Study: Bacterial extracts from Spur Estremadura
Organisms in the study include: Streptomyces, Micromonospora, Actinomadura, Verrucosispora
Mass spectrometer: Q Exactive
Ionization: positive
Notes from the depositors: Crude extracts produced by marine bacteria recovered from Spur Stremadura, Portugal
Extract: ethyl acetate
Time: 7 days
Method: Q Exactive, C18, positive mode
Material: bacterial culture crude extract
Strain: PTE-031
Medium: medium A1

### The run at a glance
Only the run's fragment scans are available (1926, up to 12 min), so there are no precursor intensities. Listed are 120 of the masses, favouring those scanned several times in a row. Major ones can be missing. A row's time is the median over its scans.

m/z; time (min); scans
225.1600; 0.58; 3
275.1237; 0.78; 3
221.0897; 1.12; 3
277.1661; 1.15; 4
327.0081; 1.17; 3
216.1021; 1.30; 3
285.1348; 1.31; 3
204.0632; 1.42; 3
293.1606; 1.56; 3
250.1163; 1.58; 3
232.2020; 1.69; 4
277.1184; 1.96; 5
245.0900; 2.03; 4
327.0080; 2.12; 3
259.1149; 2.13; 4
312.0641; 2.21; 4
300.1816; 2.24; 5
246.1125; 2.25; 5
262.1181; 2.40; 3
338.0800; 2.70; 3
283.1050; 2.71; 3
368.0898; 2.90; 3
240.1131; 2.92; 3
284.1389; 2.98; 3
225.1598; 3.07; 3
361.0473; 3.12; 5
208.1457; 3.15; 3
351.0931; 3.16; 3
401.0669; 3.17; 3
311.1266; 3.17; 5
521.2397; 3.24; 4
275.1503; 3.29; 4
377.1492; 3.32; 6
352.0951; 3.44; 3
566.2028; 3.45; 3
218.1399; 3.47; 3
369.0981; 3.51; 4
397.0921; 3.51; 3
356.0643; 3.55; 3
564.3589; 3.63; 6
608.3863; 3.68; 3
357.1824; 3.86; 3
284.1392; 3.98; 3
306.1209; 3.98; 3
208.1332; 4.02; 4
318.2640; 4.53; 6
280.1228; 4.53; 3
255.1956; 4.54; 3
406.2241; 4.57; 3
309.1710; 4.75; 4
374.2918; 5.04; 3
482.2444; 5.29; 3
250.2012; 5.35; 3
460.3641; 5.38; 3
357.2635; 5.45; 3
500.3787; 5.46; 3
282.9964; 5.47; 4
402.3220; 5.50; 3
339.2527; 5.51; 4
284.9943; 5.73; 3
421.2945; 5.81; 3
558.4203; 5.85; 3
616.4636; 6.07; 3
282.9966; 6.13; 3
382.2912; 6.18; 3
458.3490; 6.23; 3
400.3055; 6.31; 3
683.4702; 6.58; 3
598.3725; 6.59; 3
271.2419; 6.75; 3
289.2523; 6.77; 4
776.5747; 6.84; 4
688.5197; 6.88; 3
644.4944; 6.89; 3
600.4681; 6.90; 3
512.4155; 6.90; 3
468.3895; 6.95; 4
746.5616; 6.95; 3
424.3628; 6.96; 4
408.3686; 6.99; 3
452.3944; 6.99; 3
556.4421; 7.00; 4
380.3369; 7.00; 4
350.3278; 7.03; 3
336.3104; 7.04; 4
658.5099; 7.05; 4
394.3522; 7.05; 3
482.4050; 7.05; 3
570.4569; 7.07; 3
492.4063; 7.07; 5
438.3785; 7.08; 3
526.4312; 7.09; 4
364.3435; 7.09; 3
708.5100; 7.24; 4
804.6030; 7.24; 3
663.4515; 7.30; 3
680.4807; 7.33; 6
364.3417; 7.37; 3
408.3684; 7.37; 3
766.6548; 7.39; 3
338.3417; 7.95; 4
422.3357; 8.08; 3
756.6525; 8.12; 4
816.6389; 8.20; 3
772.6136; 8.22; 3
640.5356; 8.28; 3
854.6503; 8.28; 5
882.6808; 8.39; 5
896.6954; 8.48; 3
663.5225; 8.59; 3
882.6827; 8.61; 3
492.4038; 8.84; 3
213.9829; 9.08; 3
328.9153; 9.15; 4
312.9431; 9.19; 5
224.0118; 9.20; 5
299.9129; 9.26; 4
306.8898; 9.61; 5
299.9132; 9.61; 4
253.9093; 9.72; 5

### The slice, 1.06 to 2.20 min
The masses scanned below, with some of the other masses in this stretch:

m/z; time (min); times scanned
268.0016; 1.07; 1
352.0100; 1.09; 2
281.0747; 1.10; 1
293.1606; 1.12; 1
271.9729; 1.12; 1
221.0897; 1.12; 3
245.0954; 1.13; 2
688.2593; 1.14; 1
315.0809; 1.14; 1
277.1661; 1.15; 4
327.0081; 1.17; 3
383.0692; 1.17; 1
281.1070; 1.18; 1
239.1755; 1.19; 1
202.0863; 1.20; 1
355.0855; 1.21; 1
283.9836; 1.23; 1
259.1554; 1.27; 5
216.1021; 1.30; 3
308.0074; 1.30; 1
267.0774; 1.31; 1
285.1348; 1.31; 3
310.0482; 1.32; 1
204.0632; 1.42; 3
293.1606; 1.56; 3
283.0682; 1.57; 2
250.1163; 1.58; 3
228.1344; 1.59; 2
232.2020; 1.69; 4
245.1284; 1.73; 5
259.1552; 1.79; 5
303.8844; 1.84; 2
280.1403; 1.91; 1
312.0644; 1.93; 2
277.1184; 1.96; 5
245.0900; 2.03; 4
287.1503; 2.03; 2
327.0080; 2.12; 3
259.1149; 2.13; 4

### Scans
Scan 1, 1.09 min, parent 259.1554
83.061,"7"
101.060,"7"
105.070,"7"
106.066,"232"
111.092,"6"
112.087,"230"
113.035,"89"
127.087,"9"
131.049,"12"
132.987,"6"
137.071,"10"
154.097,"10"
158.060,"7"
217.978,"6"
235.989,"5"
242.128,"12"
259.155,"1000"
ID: Peaks explained: 112.087 C5H10N3+, 106.066 C7H8N+. C14H19N4O+; most likely C14H18N4O as [M+H]+. No structure assigned.
Possible structures for C14H18N4O [M+H]+ (probability):
  3-amino-N-[2-(1H-imidazol-5-yl)ethyl]-3-phenylpropanamide, NC(CC(=O)NCCc1cnc[nH]1)c1ccccc1, p=0.21
  2-amino-N-[2-(1H-imidazol-5-yl)ethyl]-3-phenylpropanamide, NC(Cc1ccccc1)C(=O)NCCc1cnc[nH]1, p=0.07
  something else, p=0.72

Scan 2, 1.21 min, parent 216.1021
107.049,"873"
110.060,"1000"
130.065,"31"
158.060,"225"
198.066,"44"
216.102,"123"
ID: Assigned ions: 110.060 C6H8NO+, 107.049 C7H7O+. C13H14NO2+; most likely C13H13NO2 as [M+H]+. No structure assigned.

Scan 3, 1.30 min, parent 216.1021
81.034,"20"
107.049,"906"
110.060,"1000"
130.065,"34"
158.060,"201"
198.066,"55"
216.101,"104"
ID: Fragments: 158.060 C10H8NO+, 110.060 C6H8NO+, 107.049 C7H7O+. C13H14NO2+; most likely C13H13NO2 as [M+H]+. No structure assigned.

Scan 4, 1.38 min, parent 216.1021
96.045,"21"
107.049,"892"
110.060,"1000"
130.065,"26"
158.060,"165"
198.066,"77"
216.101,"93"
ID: Fragment formulas: 158.060 C10H8NO+, 110.060 C6H8NO+, 107.049 C7H7O+. C13H14NO2+; most likely C13H13NO2 as [M+H]+. No structure assigned.

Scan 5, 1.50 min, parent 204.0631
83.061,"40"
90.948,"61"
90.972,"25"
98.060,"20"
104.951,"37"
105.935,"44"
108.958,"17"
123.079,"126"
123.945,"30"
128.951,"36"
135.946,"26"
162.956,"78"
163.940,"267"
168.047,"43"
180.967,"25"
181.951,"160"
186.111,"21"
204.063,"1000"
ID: Best ion formula, uncertain: C7H14N3S2+. Possibly formed in the source.

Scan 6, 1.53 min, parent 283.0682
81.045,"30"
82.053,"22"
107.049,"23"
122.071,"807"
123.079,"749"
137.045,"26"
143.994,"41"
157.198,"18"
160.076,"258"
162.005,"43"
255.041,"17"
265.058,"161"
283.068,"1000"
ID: Peaks explained: 265.058 C11H13N4S2+, 162.005 C5H8NOS2+, 160.076 C10H10NO+, 122.071 C6H8N3+. C11H15N4OS2+; most likely C11H14N4OS2 as [M+H]+. No structure assigned.
Possible structures for C11H14N4OS2 [M+H]+ (probability):
  Cc1ncc(Cn2c(C)c(CO)sc2=S)c(N)n1 (in silico), p=0.23
  something else, p=0.77

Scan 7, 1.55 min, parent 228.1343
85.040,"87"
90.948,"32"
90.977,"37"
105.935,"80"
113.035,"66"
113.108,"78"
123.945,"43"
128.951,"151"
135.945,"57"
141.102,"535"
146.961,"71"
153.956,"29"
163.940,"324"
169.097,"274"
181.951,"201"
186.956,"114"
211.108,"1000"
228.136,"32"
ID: Assigned ions: 211.108 C10H15N2O3+, 169.097 C8H13N2O2+, 141.102 C7H13N2O+, 85.040 C3H5N2O+. C10H18N3O3+; most likely C10H17N3O3 as [M+H]+. No structure assigned. Class: Carboxylic acids and derivatives.
Possible structures for C10H17N3O3 [M+H]+ (probability):
  CC(C)CC1NC(=O)C(CC(N)=O)NC1=O, p=0.22
  Cordycedipeptide A, CCC(C)C1NC(=O)C(CC(N)=O)NC1=O, p=0.09
  something else, p=0.69

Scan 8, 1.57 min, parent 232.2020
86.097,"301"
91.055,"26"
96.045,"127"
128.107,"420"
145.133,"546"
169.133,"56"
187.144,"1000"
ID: Peaks explained: 187.144 C9H19N2O2+, 169.133 C9H17N2O+, 145.133 C7H17N2O+, 128.107 C7H14NO+, 96.045 C5H6NO+, 86.097 C5H12N+. C11H26N3O2+; most likely C11H22N2O2 as [M+NH4]+. No structure assigned. Class: Carboxylic acids and derivatives.

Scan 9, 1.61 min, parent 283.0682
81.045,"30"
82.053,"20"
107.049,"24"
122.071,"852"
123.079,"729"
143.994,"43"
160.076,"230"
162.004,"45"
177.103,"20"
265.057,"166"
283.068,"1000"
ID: Assigned ions: 265.057 C11H13N4S2+, 162.004 C5H8NOS2+, 160.076 C10H10NO+, 143.994 C5H6NS2+, 122.071 C6H8N3+. C11H15N4OS2+; most likely C11H14N4OS2 as [M+H]+. No structure assigned.
Possible structures for C11H14N4OS2 [M+H]+ (probability):
  Cc1ncc(Cn2c(C)c(CO)sc2=S)c(N)n1 (in silico), p=0.23
  something else, p=0.77

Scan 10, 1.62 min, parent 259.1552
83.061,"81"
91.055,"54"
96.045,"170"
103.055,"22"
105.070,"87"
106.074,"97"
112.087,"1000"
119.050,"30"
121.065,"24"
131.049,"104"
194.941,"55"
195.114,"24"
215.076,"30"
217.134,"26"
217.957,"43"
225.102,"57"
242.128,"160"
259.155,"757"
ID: Assigned ions: 242.128 C14H16N3O+, 112.087 C5H10N3+, 96.045 C5H6NO+. Best ion formula, uncertain: C14H19N4O+.
Possible structures for C14H18N4O [M+H]+ (probability):
  3-amino-N-[2-(1H-imidazol-5-yl)ethyl]-3-phenylpropanamide, NC(CC(=O)NCCc1cnc[nH]1)c1ccccc1, p=0.13
  2-amino-N-[2-(1H-imidazol-5-yl)ethyl]-3-phenylpropanamide, NC(Cc1ccccc1)C(=O)NCCc1cnc[nH]1, p=0.04
  something else, p=0.83

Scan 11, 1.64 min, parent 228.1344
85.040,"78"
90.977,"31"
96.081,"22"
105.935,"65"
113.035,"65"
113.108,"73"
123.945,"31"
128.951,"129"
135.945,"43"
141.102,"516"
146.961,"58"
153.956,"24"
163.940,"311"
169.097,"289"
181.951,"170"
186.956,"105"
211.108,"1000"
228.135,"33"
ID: Fragment formulas: 211.108 C10H15N2O3+, 169.097 C8H13N2O2+, 141.102 C7H13N2O+, 85.040 C3H5N2O+. C10H18N3O3+; most likely C10H17N3O3 as [M+H]+. No structure assigned. Class: Carboxylic acids and derivatives.
Possible structures for C10H17N3O3 [M+H]+ (probability):
  CC(C)CC1NC(=O)C(CC(N)=O)NC1=O, p=0.22
  Cordycedipeptide A, CCC(C)C1NC(=O)C(CC(N)=O)NC1=O, p=0.09
  something else, p=0.69

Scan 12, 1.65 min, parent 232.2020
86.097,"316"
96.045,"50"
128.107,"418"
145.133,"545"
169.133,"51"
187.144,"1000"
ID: C11H26N3O2+; most likely C11H22N2O2 as [M+NH4]+. No structure assigned. Class: Carboxylic acids and derivatives.

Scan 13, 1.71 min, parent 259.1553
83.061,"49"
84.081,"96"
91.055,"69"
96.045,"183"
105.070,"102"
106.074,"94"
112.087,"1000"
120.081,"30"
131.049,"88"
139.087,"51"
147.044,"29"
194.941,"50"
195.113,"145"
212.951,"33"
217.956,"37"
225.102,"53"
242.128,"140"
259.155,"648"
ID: Fragments: 242.128 C14H16N3O+, 131.049 C9H7O+, 112.087 C5H10N3+, 105.070 C8H9+, 96.045 C5H6NO+, 84.081 C5H10N+. Best ion formula, uncertain: C14H19N4O+.
Possible structures for C14H18N4O [M+H]+ (probability):
  3-amino-N-[2-(1H-imidazol-5-yl)ethyl]-3-phenylpropanamide, NC(CC(=O)NCCc1cnc[nH]1)c1ccccc1, p=0.13
  2-amino-N-[2-(1H-imidazol-5-yl)ethyl]-3-phenylpropanamide, NC(Cc1ccccc1)C(=O)NCCc1cnc[nH]1, p=0.04
  something else, p=0.83

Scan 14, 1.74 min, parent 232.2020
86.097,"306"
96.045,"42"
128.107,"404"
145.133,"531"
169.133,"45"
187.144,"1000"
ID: Assigned product ions: 187.144 C9H19N2O2+, 145.133 C7H17N2O+. C11H26N3O2+; most likely C11H22N2O2 as [M+NH4]+. No structure assigned. Class: Carboxylic acids and derivatives.

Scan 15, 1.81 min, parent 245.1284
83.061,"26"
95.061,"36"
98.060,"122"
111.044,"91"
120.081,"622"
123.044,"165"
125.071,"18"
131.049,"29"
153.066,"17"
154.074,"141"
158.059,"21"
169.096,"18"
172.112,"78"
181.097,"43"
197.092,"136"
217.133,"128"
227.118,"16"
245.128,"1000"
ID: Peaks explained: 123.044 C7H7O2+, 120.081 C8H10N+. The ion is C14H17N2O2+. Class: Carboxylic acids and derivatives.

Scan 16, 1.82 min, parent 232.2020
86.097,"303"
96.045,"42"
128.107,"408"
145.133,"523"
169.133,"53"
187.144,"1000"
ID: Assigned ions: 187.144 C9H19N2O2+, 145.133 C7H17N2O+, 128.107 C7H14NO+, 86.097 C5H12N+. C11H26N3O2+; most likely C11H22N2O2 as [M+NH4]+. No structure assigned. Class: Carboxylic acids and derivatives.

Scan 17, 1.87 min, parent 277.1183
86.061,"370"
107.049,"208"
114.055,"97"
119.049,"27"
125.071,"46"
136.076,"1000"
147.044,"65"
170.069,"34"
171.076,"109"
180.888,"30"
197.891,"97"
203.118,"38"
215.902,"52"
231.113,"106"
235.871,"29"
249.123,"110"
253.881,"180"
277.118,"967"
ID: Assigned product ions: 136.076 C8H10NO+, 107.049 C7H7O+, 86.061 C4H8NO+. The ion is C14H17N2O4+. Class: Carboxylic acids and derivatives.

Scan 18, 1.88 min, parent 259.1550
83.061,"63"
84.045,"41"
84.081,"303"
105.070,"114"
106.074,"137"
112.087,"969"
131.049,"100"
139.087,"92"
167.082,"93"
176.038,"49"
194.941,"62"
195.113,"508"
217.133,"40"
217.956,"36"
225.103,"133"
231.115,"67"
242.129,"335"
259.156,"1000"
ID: Mass differences fit NH3 to 242.129. Fragments: 242.129 C14H16N3O+, 112.087 C5H10N3+, 84.081 C5H10N+. Best ion formula, uncertain: C14H19N4O+.
Possible structures for C14H18N4O [M+H]+ (probability):
  3-amino-N-[2-(1H-imidazol-5-yl)ethyl]-3-phenylpropanamide, NC(CC(=O)NCCc1cnc[nH]1)c1ccccc1, p=0.13
  2-amino-N-[2-(1H-imidazol-5-yl)ethyl]-3-phenylpropanamide, NC(Cc1ccccc1)C(=O)NCCc1cnc[nH]1, p=0.04
  something else, p=0.83

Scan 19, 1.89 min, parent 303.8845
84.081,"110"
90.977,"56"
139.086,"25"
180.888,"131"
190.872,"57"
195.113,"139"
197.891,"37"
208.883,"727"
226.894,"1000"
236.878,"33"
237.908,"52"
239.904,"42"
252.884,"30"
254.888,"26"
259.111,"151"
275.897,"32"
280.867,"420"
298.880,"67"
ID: Likely inorganic or metal-containing ion.

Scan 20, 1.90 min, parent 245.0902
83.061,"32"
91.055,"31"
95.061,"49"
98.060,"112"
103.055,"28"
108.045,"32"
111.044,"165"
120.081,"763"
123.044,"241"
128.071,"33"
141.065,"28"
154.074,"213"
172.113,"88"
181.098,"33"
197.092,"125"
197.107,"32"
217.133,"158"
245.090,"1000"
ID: By mass alone: 120.081 C8H10N+, 95.061 C5H7N2+. Possible markers: 120.081 (phenylalanine immonium). No confident formula. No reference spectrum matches.

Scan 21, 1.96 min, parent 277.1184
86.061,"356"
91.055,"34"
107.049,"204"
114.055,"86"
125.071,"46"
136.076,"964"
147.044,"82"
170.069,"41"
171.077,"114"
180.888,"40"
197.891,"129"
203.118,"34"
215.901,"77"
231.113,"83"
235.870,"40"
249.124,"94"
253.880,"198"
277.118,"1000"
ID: Fragment formulas: 249.124 C13H17N2O3+, 171.077 C7H11N2O3+, 136.076 C8H10NO+, 114.055 C5H8NO2+, 107.049 C7H7O+, 86.061 C4H8NO+. The ion is C14H17N2O4+. Class: Carboxylic acids and derivatives.

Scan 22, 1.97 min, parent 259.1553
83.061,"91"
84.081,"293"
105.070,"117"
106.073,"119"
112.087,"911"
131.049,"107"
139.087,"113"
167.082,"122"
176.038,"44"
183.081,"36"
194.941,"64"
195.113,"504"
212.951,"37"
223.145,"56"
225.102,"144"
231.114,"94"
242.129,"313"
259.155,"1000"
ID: Mass differences fit NH3 to 242.129. Peaks explained: 242.129 C14H16N3O+, 139.087 C7H11N2O+, 131.049 C9H7O+, 112.087 C5H10N3+, 105.070 C8H9+, 84.081 C5H10N+. Best ion formula, uncertain: C14H19N4O+.
Possible structures for C14H18N4O [M+H]+ (probability):
  3-amino-N-[2-(1H-imidazol-5-yl)ethyl]-3-phenylpropanamide, NC(CC(=O)NCCc1cnc[nH]1)c1ccccc1, p=0.13
  2-amino-N-[2-(1H-imidazol-5-yl)ethyl]-3-phenylpropanamide, NC(Cc1ccccc1)C(=O)NCCc1cnc[nH]1, p=0.04
  something else, p=0.83

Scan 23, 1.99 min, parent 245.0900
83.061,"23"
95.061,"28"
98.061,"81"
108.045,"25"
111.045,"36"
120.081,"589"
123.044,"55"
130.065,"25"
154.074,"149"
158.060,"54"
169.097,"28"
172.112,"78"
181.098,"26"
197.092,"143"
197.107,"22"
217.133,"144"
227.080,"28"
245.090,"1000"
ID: By mass alone: 123.044 C7H7O2+, 120.081 C8H10N+, 111.045 C6H7O2+, 98.061 C5H8NO+. Possible markers: 120.081 (phenylalanine immonium). No confident formula. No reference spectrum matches.

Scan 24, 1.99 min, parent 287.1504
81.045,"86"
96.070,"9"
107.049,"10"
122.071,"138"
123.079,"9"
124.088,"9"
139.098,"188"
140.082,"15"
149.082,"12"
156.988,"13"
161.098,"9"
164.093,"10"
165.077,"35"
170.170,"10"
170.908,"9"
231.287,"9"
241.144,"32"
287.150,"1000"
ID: Fragments: 165.077 C7H9N4O+, 139.098 C6H11N4+, 122.071 C6H8N3+, 81.045 C4H5N2+. C15H19N4O2+; most likely C15H18N4O2 as [M+H]+. No structure assigned.
Possible structures for C15H18N4O2 [M+H]+ (probability):
  Cc1ncc(CNC(=O)C(O)Cc2ccccc2)c(N)n1 (in silico), p=0.23
  something else, p=0.77

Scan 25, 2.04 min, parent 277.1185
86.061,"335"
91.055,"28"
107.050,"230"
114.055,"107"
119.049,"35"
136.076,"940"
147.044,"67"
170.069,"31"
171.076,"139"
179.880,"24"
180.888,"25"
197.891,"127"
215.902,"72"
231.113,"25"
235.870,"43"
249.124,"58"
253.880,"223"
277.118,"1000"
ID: Fragments: 136.076 C8H10NO+, 86.061 C4H8NO+. The ion is C14H17N2O4+. Class: Carboxylic acids and derivatives.

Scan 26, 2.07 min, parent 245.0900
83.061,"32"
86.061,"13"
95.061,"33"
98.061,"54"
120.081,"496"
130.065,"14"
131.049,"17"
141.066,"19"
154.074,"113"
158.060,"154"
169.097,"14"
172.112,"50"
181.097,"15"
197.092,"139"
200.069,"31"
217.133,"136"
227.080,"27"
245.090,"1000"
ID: By mass alone: 120.081 C8H10N+, 98.061 C5H8NO+, 95.061 C5H7N2+, 83.061 C4H7N2+. Possible markers: 120.081 (phenylalanine immonium). No confident formula. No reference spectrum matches.

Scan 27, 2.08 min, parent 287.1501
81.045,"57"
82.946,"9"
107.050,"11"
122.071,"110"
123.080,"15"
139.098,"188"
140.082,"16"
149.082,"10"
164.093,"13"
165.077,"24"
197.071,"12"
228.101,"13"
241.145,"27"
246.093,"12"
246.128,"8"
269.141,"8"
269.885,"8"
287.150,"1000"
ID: Peaks explained: 241.145 C14H17N4+, 139.098 C6H11N4+, 122.071 C6H8N3+, 81.045 C4H5N2+. C15H19N4O2+; most likely C15H18N4O2 as [M+H]+. No structure assigned.
Possible structures for C15H18N4O2 [M+H]+ (probability):
  Cc1ncc(CNC(=O)C(O)Cc2ccccc2)c(N)n1 (in silico), p=0.23
  something else, p=0.77

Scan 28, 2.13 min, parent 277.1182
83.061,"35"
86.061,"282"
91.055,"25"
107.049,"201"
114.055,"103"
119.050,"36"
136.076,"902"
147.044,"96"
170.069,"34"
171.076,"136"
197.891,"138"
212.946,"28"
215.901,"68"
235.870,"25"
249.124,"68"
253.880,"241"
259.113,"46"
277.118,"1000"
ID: Assigned product ions: 136.076 C8H10NO+, 86.061 C4H8NO+. The ion is C14H17N2O4+. Class: Carboxylic acids and derivatives.

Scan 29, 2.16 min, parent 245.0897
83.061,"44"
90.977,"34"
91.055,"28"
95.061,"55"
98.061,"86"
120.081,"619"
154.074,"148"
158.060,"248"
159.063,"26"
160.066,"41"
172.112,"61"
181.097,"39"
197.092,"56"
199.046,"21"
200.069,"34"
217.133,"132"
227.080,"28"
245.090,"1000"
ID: By mass alone: 120.081 C8H10N+, 98.061 C5H8NO+, 95.061 C5H7N2+, 83.061 C4H7N2+. Possible markers: 120.081 (phenylalanine immonium). No confident formula. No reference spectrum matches.

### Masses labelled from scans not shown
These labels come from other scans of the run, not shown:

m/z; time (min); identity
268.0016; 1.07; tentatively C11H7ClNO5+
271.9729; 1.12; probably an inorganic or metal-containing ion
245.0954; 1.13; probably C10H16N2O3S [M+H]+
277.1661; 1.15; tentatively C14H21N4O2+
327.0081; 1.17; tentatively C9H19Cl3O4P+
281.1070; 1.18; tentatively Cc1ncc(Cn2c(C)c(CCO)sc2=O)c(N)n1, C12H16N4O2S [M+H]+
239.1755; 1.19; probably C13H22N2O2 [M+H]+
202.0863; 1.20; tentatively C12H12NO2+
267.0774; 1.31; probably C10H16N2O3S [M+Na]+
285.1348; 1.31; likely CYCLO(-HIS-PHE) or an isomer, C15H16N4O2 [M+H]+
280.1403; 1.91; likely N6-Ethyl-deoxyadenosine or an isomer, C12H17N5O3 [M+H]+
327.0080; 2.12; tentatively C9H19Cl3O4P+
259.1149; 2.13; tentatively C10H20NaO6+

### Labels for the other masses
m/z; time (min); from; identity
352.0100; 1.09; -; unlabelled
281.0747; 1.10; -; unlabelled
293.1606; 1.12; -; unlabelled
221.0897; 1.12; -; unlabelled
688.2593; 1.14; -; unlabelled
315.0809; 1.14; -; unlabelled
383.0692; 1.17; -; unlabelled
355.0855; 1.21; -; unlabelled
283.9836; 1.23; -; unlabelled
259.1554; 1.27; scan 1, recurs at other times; probably C14H18N4O [M+H]+ (perhaps background, or a peak's tail)
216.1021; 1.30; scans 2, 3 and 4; probably C13H13NO2 [M+H]+
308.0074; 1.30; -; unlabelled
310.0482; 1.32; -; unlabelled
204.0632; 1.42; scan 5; tentatively C7H14N3S2+
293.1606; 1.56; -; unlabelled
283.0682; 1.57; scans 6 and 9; probably C11H14N4OS2 [M+H]+
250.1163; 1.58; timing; probably [M+Na]+ of the molecule that gives 228.1344 (C10H17N3O3)
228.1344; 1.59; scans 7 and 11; probably C10H17N3O3 [M+H]+
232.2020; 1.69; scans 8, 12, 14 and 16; probably C11H22N2O2 [M+NH4]+
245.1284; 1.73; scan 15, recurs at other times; C14H17N2O2+ (perhaps background, or a peak's tail)
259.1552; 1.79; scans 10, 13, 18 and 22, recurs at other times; tentatively C14H19N4O+ (perhaps background, or a peak's tail)
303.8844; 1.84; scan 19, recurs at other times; probably an inorganic or metal-containing ion (perhaps background, or a peak's tail)
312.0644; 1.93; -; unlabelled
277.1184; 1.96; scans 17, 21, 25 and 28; C14H17N2O4+
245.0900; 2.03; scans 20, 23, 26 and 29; unlabelled
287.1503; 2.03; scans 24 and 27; probably C15H18N4O2 [M+H]+

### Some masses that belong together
- At 1.59 min, 2 masses probably come from one molecule, C10H17N3O3: 228.1344 [M+H]+ and 250.1163 [M+Na]+.